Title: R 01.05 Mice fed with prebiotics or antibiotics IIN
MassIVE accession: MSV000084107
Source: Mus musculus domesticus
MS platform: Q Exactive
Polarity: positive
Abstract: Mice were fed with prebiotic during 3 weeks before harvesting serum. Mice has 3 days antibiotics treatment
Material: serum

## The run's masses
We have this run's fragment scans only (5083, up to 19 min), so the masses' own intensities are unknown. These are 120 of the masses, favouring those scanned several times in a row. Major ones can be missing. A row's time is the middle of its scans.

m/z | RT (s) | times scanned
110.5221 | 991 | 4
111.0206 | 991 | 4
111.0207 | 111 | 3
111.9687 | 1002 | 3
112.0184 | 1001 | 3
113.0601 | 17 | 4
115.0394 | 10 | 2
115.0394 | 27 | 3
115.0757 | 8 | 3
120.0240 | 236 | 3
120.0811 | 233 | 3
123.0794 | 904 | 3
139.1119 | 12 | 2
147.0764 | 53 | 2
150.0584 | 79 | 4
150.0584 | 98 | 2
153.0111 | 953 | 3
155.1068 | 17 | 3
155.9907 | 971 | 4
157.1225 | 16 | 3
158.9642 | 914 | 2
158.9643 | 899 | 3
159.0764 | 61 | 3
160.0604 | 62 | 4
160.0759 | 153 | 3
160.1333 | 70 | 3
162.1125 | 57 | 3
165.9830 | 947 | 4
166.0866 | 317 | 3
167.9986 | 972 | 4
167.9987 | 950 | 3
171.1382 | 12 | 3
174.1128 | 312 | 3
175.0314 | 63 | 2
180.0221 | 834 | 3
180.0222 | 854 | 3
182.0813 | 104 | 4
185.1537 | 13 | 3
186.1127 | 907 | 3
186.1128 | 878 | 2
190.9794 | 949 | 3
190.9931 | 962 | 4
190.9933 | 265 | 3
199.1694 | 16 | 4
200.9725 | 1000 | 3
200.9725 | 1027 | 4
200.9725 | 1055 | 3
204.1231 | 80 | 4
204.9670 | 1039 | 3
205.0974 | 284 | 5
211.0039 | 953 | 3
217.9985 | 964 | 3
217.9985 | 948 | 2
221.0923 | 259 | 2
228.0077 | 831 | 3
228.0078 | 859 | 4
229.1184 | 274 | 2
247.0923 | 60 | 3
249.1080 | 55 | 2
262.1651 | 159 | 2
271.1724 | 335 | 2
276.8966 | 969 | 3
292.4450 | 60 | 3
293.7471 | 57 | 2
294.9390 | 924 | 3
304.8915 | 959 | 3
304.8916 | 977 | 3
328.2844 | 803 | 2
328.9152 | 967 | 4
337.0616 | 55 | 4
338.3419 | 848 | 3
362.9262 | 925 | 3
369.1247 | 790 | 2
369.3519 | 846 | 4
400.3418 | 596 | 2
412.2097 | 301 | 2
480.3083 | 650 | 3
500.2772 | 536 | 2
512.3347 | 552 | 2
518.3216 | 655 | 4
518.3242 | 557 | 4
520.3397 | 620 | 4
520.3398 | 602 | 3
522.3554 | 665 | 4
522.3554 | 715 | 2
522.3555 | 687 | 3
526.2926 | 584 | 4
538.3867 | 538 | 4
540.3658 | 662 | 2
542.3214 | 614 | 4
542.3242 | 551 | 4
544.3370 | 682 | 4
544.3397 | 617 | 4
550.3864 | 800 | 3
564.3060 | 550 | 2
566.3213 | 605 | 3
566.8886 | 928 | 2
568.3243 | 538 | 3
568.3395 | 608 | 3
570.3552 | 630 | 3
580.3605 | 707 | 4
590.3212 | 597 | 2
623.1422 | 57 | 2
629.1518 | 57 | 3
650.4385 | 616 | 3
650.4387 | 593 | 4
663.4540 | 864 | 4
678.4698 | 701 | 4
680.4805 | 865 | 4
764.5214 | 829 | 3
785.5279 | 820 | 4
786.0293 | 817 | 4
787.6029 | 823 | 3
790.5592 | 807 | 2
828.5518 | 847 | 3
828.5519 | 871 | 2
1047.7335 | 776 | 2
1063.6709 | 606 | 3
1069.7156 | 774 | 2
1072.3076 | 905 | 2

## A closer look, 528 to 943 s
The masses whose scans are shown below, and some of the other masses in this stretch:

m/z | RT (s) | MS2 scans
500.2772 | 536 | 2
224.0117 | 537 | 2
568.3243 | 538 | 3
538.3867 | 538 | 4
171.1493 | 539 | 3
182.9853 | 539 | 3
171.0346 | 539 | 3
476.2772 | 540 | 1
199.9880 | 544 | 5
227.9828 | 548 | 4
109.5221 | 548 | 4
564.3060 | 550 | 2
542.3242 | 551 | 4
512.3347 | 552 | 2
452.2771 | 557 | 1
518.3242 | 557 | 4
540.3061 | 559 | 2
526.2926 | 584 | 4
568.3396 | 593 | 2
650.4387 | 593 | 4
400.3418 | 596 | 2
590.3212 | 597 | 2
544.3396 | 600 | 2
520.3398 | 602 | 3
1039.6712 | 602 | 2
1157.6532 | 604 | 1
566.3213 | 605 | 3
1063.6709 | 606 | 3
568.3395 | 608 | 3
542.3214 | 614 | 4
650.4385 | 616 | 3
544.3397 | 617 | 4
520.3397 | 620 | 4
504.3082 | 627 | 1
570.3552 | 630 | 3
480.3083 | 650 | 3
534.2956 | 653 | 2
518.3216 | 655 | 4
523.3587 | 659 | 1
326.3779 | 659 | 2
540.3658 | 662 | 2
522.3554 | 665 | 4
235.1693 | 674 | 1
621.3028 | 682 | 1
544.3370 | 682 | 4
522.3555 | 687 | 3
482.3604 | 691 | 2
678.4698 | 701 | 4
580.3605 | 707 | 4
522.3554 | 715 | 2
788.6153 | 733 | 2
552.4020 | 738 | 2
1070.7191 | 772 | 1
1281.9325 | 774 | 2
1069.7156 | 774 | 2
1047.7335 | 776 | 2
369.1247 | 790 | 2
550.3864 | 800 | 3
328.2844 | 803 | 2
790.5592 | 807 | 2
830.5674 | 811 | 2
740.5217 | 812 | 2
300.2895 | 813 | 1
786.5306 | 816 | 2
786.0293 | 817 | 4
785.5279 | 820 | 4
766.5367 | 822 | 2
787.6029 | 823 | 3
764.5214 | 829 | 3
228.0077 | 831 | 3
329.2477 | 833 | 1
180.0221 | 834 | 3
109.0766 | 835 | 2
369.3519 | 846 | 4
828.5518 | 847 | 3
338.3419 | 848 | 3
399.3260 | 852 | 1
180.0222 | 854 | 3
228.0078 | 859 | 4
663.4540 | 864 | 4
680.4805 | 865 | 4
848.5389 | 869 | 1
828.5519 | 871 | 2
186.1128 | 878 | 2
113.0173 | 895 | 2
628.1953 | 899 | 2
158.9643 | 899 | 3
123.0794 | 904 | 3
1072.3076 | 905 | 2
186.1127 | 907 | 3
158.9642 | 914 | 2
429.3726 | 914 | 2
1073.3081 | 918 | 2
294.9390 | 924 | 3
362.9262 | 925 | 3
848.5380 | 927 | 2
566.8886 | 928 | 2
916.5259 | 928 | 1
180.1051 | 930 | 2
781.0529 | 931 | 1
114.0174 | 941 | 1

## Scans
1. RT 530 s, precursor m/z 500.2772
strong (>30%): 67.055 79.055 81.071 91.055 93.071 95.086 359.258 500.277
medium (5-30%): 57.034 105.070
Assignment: LPE 20:5, C25H42NO7P, [M+H]+; lysophosphatidylethanolamine by its class-specific fragments.

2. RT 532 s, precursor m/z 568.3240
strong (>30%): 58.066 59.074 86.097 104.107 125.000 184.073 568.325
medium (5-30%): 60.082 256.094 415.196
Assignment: A weak lead: PC 18:1;O2, C26H50NO10P, [M+H]+. (p = 0.67)

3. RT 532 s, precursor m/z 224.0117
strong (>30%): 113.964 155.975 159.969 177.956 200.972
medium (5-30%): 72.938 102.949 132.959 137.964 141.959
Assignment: Likely inorganic or metal-containing ion. (p = 0.80)

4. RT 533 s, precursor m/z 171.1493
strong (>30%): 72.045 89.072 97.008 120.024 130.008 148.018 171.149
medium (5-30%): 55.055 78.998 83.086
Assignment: C9H19N2O+; most likely C9H18N2O as [M+H]+. No structure assigned. (p = 0.79).
Candidates for C9H18N2O [M+H]+, with the chance of each: 3-Cyclohexyl-1,1-dimethylurea, CN(C)C(=O)NC1CCCCC1, p=0.43 | something else, p=0.57

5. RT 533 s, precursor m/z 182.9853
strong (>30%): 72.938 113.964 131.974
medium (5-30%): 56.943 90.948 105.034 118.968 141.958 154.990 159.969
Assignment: Likely inorganic or metal-containing ion. (p = 0.80)

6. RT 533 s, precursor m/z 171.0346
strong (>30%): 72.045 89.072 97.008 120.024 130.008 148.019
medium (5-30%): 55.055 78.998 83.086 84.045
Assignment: Not annotated.

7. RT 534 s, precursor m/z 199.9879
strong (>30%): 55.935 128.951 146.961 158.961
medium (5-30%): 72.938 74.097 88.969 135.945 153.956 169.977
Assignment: Likely inorganic or metal-containing ion. (p = 0.80)

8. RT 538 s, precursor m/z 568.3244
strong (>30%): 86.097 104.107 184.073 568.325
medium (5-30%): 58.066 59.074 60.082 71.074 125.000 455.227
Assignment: A weak lead: PC 18:1;O2, C26H50NO10P, [M+H]+. (p = 0.67)

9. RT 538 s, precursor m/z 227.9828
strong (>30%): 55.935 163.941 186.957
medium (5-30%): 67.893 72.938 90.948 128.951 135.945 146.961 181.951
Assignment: Likely inorganic or metal-containing ion. (p = 0.80)

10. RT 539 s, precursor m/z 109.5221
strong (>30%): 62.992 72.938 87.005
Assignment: Likely inorganic or metal-containing ion. This scan alone may not settle the call. (p = 0.78)

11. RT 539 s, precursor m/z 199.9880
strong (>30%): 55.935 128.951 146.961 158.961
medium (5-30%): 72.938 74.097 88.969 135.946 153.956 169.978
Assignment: Likely inorganic or metal-containing ion. (p = 0.80)

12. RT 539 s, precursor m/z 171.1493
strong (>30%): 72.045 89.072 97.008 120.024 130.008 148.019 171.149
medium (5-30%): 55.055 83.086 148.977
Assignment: C9H19N2O+; most likely C9H18N2O as [M+H]+. No structure assigned. (p = 0.79).
Candidates for C9H18N2O [M+H]+, with the chance of each: 3-Cyclohexyl-1,1-dimethylurea, CN(C)C(=O)NC1CCCCC1, p=0.43 | something else, p=0.57

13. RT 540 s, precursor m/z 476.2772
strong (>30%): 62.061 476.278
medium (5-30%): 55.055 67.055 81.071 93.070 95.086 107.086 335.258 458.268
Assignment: Lipid: LPE 18:3 (C23H42NO7P, [M+H]+).

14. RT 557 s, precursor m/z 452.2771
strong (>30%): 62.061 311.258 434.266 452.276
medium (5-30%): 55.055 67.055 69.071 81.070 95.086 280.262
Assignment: [M+H]+ of LPE 16:1, C21H42NO7P (rule-based lipid annotation).

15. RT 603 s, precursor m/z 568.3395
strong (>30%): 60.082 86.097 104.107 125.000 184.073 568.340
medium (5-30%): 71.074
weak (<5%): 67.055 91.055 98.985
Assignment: lysophosphatidylcholine; LPC 22:6; C30H50NO7P; [M+H]+. The chain is known only by its carbons and double bonds.

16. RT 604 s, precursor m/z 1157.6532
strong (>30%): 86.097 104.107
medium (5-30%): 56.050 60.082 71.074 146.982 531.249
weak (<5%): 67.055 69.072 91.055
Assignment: Comes out with scan 15, and the two masses fit one molecule, C30H50NO7P, as [M+H]+ there and [2M+Na]+ here. That would make the ion C60H100N2NaO14P2+.

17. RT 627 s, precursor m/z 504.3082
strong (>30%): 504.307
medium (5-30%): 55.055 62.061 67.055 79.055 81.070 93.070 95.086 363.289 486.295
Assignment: Neutral losses: C2H8NO4P to 363.289. Candidate ion formulas, none certain: C25H47NO7P+, score 0.85; C30H43NNaO4+, score 0.09. Top candidate: [M+H]+ of C25H46NO7P.

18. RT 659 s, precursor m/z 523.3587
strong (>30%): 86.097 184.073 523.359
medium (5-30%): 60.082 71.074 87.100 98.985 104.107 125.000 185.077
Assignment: Composition C26H53NO7P+; not identified further. (p = 0.98) Likely class: Glycerophospholipids. The selected precursor is its M+1 isotope peak.

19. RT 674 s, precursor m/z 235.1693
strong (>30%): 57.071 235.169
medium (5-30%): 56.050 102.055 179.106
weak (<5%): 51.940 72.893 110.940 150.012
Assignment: C15H23O2+; most likely C15H22O2 as [M+H]+. No structure assigned. (p = 0.95).
Candidates for C15H22O2 [M+H]+, with the chance of each: 3,5-Ditert-butyl-4-hydroxybenzaldehyde, CC(C)(C)c1cc(C=O)cc(C(C)(C)C)c1O, p=0.33 | 3,5-Di-tert-butylsalicylaldehyde, CC(C)(C)c1cc(C=O)c(O)c(C(C)(C)C)c1, p=0.03 | something else, p=0.64

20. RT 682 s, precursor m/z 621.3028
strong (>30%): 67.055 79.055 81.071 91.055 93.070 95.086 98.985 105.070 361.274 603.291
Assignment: Unknown.

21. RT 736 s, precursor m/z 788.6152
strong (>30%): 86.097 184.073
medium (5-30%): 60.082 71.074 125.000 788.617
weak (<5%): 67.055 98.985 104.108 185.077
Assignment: PC 36:1, C44H86NO8P, [M+H]+; phosphatidylcholine by its class-specific fragments. Only the total of carbons and double bonds is known.

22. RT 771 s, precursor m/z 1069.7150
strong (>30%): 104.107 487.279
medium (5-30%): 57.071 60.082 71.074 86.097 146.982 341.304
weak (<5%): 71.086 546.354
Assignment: Composition C52H108N2NaO14P2+; not identified further. (p = 0.99) Likely class: Glycerophospholipids.

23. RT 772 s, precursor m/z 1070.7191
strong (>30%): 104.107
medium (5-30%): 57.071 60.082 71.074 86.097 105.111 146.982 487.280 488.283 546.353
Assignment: Composition C52H108N2NaO14P2+; not identified further. The selected precursor is its M+1 isotope peak. (p = 0.97)

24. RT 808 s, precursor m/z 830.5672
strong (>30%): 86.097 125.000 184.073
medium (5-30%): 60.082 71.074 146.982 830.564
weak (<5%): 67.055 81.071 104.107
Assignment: Composition C46H82NNaO8P+; not identified further. (p = 0.92) Likely class: Glycerophospholipids.

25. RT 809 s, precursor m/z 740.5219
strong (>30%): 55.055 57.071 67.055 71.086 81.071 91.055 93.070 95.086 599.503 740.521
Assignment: Composition C41H75NO8P+; not identified further. (p = 1.00)

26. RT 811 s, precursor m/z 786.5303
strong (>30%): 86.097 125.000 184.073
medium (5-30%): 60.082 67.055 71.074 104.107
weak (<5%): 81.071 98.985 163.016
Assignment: Probably PC 34:4;O2, C42H76NO10P, as [M+H]+. (p = 0.78)

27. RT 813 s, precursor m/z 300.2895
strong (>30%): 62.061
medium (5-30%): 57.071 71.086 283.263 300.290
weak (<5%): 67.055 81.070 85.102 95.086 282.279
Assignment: Level 2: Palmitoylethanolamide | C18H37NO2 | [M+H]+ | CCCCCCCCCCCCCCCC(=O)NCCO Chain isomers are possible. Class: Carboximidic acids and derivatives.

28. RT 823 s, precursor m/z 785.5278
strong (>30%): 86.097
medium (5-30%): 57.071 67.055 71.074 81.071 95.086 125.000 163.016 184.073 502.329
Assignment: Unknown.

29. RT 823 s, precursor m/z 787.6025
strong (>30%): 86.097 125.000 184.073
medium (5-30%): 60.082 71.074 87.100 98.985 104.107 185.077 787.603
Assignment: Composition C44H85NO8P+; not identified further. (p = 0.98) Likely class: Glycerophospholipids. The selected precursor is its M+1 isotope peak.

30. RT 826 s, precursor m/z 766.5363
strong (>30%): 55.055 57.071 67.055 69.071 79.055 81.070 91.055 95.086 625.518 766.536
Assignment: Level 4: C43H77NO8P+.

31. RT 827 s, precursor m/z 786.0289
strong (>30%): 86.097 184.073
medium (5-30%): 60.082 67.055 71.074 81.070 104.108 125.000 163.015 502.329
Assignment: No annotation.

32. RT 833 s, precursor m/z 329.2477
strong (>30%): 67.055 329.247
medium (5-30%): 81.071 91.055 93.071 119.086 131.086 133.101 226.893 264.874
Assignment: Composition C22H33O2+; not identified further. (p = 1.00) Likely class: Fatty Acyls.

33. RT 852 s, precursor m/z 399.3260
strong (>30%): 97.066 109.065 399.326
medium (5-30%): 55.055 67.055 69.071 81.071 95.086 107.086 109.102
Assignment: Composition C27H43O2+; not identified further. (p = 1.00) Likely class: Steroids and steroid derivatives.

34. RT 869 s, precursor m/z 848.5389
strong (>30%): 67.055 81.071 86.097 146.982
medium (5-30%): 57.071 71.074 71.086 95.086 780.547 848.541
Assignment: Unassigned.

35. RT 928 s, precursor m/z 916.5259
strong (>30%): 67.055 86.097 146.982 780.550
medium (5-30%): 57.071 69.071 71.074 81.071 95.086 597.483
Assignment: No confident match or formula.

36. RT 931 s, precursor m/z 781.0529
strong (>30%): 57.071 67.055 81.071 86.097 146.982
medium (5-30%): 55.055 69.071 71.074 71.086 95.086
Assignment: Unassigned.

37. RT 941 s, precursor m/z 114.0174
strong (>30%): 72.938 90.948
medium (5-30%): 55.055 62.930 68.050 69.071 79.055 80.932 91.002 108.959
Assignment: Likely inorganic or metal-containing ion. This scan alone may not settle the call. (p = 0.78)

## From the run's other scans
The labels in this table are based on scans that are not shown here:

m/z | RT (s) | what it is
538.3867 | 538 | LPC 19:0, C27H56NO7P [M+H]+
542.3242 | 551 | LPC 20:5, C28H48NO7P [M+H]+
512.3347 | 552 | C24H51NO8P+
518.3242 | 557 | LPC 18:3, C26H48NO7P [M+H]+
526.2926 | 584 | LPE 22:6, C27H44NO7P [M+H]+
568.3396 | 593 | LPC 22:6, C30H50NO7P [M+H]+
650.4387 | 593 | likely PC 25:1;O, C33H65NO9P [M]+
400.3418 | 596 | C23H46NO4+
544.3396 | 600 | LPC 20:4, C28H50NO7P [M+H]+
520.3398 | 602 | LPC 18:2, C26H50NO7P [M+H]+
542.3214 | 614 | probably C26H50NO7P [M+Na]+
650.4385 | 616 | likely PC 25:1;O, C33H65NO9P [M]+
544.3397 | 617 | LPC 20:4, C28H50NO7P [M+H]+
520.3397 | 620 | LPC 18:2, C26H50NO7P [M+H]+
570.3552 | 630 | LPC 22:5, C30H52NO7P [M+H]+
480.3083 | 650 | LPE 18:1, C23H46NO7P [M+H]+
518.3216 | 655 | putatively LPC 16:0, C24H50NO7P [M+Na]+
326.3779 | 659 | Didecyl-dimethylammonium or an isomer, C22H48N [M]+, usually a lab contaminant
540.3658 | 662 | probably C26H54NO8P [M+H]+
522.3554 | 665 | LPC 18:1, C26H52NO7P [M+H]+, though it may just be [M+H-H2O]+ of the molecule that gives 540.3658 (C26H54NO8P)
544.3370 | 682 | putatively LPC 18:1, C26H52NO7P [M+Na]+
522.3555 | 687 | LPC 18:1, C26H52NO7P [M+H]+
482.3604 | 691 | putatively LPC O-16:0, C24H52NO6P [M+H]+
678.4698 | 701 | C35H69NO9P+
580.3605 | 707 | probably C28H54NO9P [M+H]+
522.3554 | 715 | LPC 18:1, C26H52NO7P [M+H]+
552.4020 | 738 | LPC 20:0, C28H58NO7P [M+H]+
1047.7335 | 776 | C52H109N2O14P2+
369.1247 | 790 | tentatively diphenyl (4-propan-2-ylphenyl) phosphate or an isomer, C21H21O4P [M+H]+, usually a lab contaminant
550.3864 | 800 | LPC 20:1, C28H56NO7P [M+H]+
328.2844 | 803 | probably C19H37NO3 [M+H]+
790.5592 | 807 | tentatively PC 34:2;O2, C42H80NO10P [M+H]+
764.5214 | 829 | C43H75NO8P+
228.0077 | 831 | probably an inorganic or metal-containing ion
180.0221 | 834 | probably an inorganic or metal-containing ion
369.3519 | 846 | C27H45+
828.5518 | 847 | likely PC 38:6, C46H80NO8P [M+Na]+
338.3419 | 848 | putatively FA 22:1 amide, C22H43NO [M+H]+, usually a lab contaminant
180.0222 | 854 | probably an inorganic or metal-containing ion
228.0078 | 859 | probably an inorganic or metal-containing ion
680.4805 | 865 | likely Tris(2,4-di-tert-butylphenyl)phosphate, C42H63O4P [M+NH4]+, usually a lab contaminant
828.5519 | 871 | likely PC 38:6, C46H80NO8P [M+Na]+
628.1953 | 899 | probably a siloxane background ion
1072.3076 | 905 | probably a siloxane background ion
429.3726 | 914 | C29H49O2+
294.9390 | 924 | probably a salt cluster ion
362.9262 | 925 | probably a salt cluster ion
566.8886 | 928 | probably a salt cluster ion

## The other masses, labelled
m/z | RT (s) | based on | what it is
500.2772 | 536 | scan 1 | LPE 20:5, C25H42NO7P [M+H]+
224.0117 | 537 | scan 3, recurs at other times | probably an inorganic or metal-containing ion (perhaps background, or a peak's tail)
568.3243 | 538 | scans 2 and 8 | tentatively PC 18:1;O2, C26H50NO10P [M+H]+
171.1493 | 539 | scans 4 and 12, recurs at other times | probably C9H18N2O [M+H]+ (perhaps background, or a peak's tail)
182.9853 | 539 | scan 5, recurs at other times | probably an inorganic or metal-containing ion (perhaps background, or a peak's tail)
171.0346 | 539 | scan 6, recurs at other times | unknown (perhaps background, or a peak's tail)
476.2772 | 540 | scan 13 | LPE 18:3, C23H42NO7P [M+H]+
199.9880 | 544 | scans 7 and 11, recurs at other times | probably an inorganic or metal-containing ion (perhaps background, or a peak's tail)
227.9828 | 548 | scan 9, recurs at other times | probably an inorganic or metal-containing ion (perhaps background, or a peak's tail)
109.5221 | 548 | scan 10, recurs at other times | probably an inorganic or metal-containing ion (perhaps background, or a peak's tail)
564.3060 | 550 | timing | probably [M+Na]+ of the molecule that gives 542.3242 (LPC 20:5)
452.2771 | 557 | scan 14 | LPE 16:1, C21H42NO7P [M+H]+
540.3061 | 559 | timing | probably [M+Na]+ of the molecule that gives 518.3242 (LPC 18:3)
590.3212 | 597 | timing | probably [M+Na]+ of the molecule that gives 568.3396 (LPC 22:6)
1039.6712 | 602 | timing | probably [2M+H]+ of the molecule that gives 520.3398 (LPC 18:2)
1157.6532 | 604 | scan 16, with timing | probably [2M+Na]+ of the molecule that gives 568.3395 (LPC 22:6)
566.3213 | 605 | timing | probably [M+Na]+ of the molecule that gives 544.3396 (LPC 20:4)
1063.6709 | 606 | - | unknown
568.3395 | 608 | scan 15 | LPC 22:6, C30H50NO7P [M+H]+
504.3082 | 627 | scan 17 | unknown
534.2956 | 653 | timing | probably [M+K]+ of the molecule that gives 518.3216 (putatively LPC 16:0)
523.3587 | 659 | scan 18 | perhaps an isotope peak of C26H53NO7P+
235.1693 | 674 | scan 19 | probably C15H22O2 [M+H]+
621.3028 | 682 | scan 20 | unknown
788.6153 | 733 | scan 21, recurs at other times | PC 36:1, C44H86NO8P [M+H]+ (perhaps background, or a peak's tail)
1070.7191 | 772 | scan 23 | perhaps an isotope peak of C52H108N2NaO14P2+
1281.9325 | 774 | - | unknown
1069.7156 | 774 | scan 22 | C52H108N2NaO14P2+
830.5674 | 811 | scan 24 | C46H82NNaO8P+
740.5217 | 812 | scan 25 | C41H75NO8P+
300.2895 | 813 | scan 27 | putatively Palmitoylethanolamide or an isomer, C18H37NO2 [M+H]+
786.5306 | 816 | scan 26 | likely PC 34:4;O2, C42H76NO10P [M+H]+
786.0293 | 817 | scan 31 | unknown
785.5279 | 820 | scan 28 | unknown
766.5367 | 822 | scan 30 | C43H77NO8P+
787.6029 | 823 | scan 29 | perhaps an isotope peak of C44H85NO8P+
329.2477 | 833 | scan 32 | C22H33O2+
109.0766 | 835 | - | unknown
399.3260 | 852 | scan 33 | C27H43O2+
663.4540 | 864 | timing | probably [M+H]+ of the molecule that gives 680.4805 (likely Tris(2,4-di-tert-butylphenyl)phosphate), usually a lab contaminant
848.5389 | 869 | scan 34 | unknown
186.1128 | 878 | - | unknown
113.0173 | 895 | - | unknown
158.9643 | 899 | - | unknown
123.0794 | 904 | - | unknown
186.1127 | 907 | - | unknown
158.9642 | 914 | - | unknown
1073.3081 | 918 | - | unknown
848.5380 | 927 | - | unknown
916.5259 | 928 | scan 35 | unknown
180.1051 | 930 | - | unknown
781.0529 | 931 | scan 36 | unknown
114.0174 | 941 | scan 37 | probably an inorganic or metal-containing ion

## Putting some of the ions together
- At 551 s, 2 masses probably come from one molecule, LPC 20:5 (C28H48NO7P): 542.3242 [M+H]+ and 564.3060 [M+Na]+.
- At 557 s, 2 masses probably come from one molecule, LPC 18:3 (C26H48NO7P): 518.3242 [M+H]+ and 540.3061 [M+Na]+.
- At 593 s, 2 masses probably come from one molecule, LPC 22:6 (C30H50NO7P): 568.3396 [M+H]+ and 590.3212 [M+Na]+.
- At 600 s, 2 masses probably come from one molecule, LPC 20:4 (C28H50NO7P): 544.3396 [M+H]+ and 566.3213 [M+Na]+.
- At 602 s, 2 masses probably come from one molecule, LPC 18:2 (C26H50NO7P): 520.3398 [M+H]+ and 1039.6712 [2M+H]+.
- At 608 s, 2 masses probably come from one molecule, LPC 22:6 (C30H50NO7P): 568.3395 [M+H]+ and 1157.6532 [2M+Na]+.
- At 655 s, 2 masses probably come from one molecule, putatively LPC 16:0 (C24H50NO7P): 518.3216 [M+Na]+ and 534.2956 [M+K]+.
- At 865 s, 2 masses probably come from one molecule, likely Tris(2,4-di-tert-butylphenyl)phosphate (C42H63O4P), usually a lab contaminant: 680.4805 [M+NH4]+ and 663.4540 [M+H]+.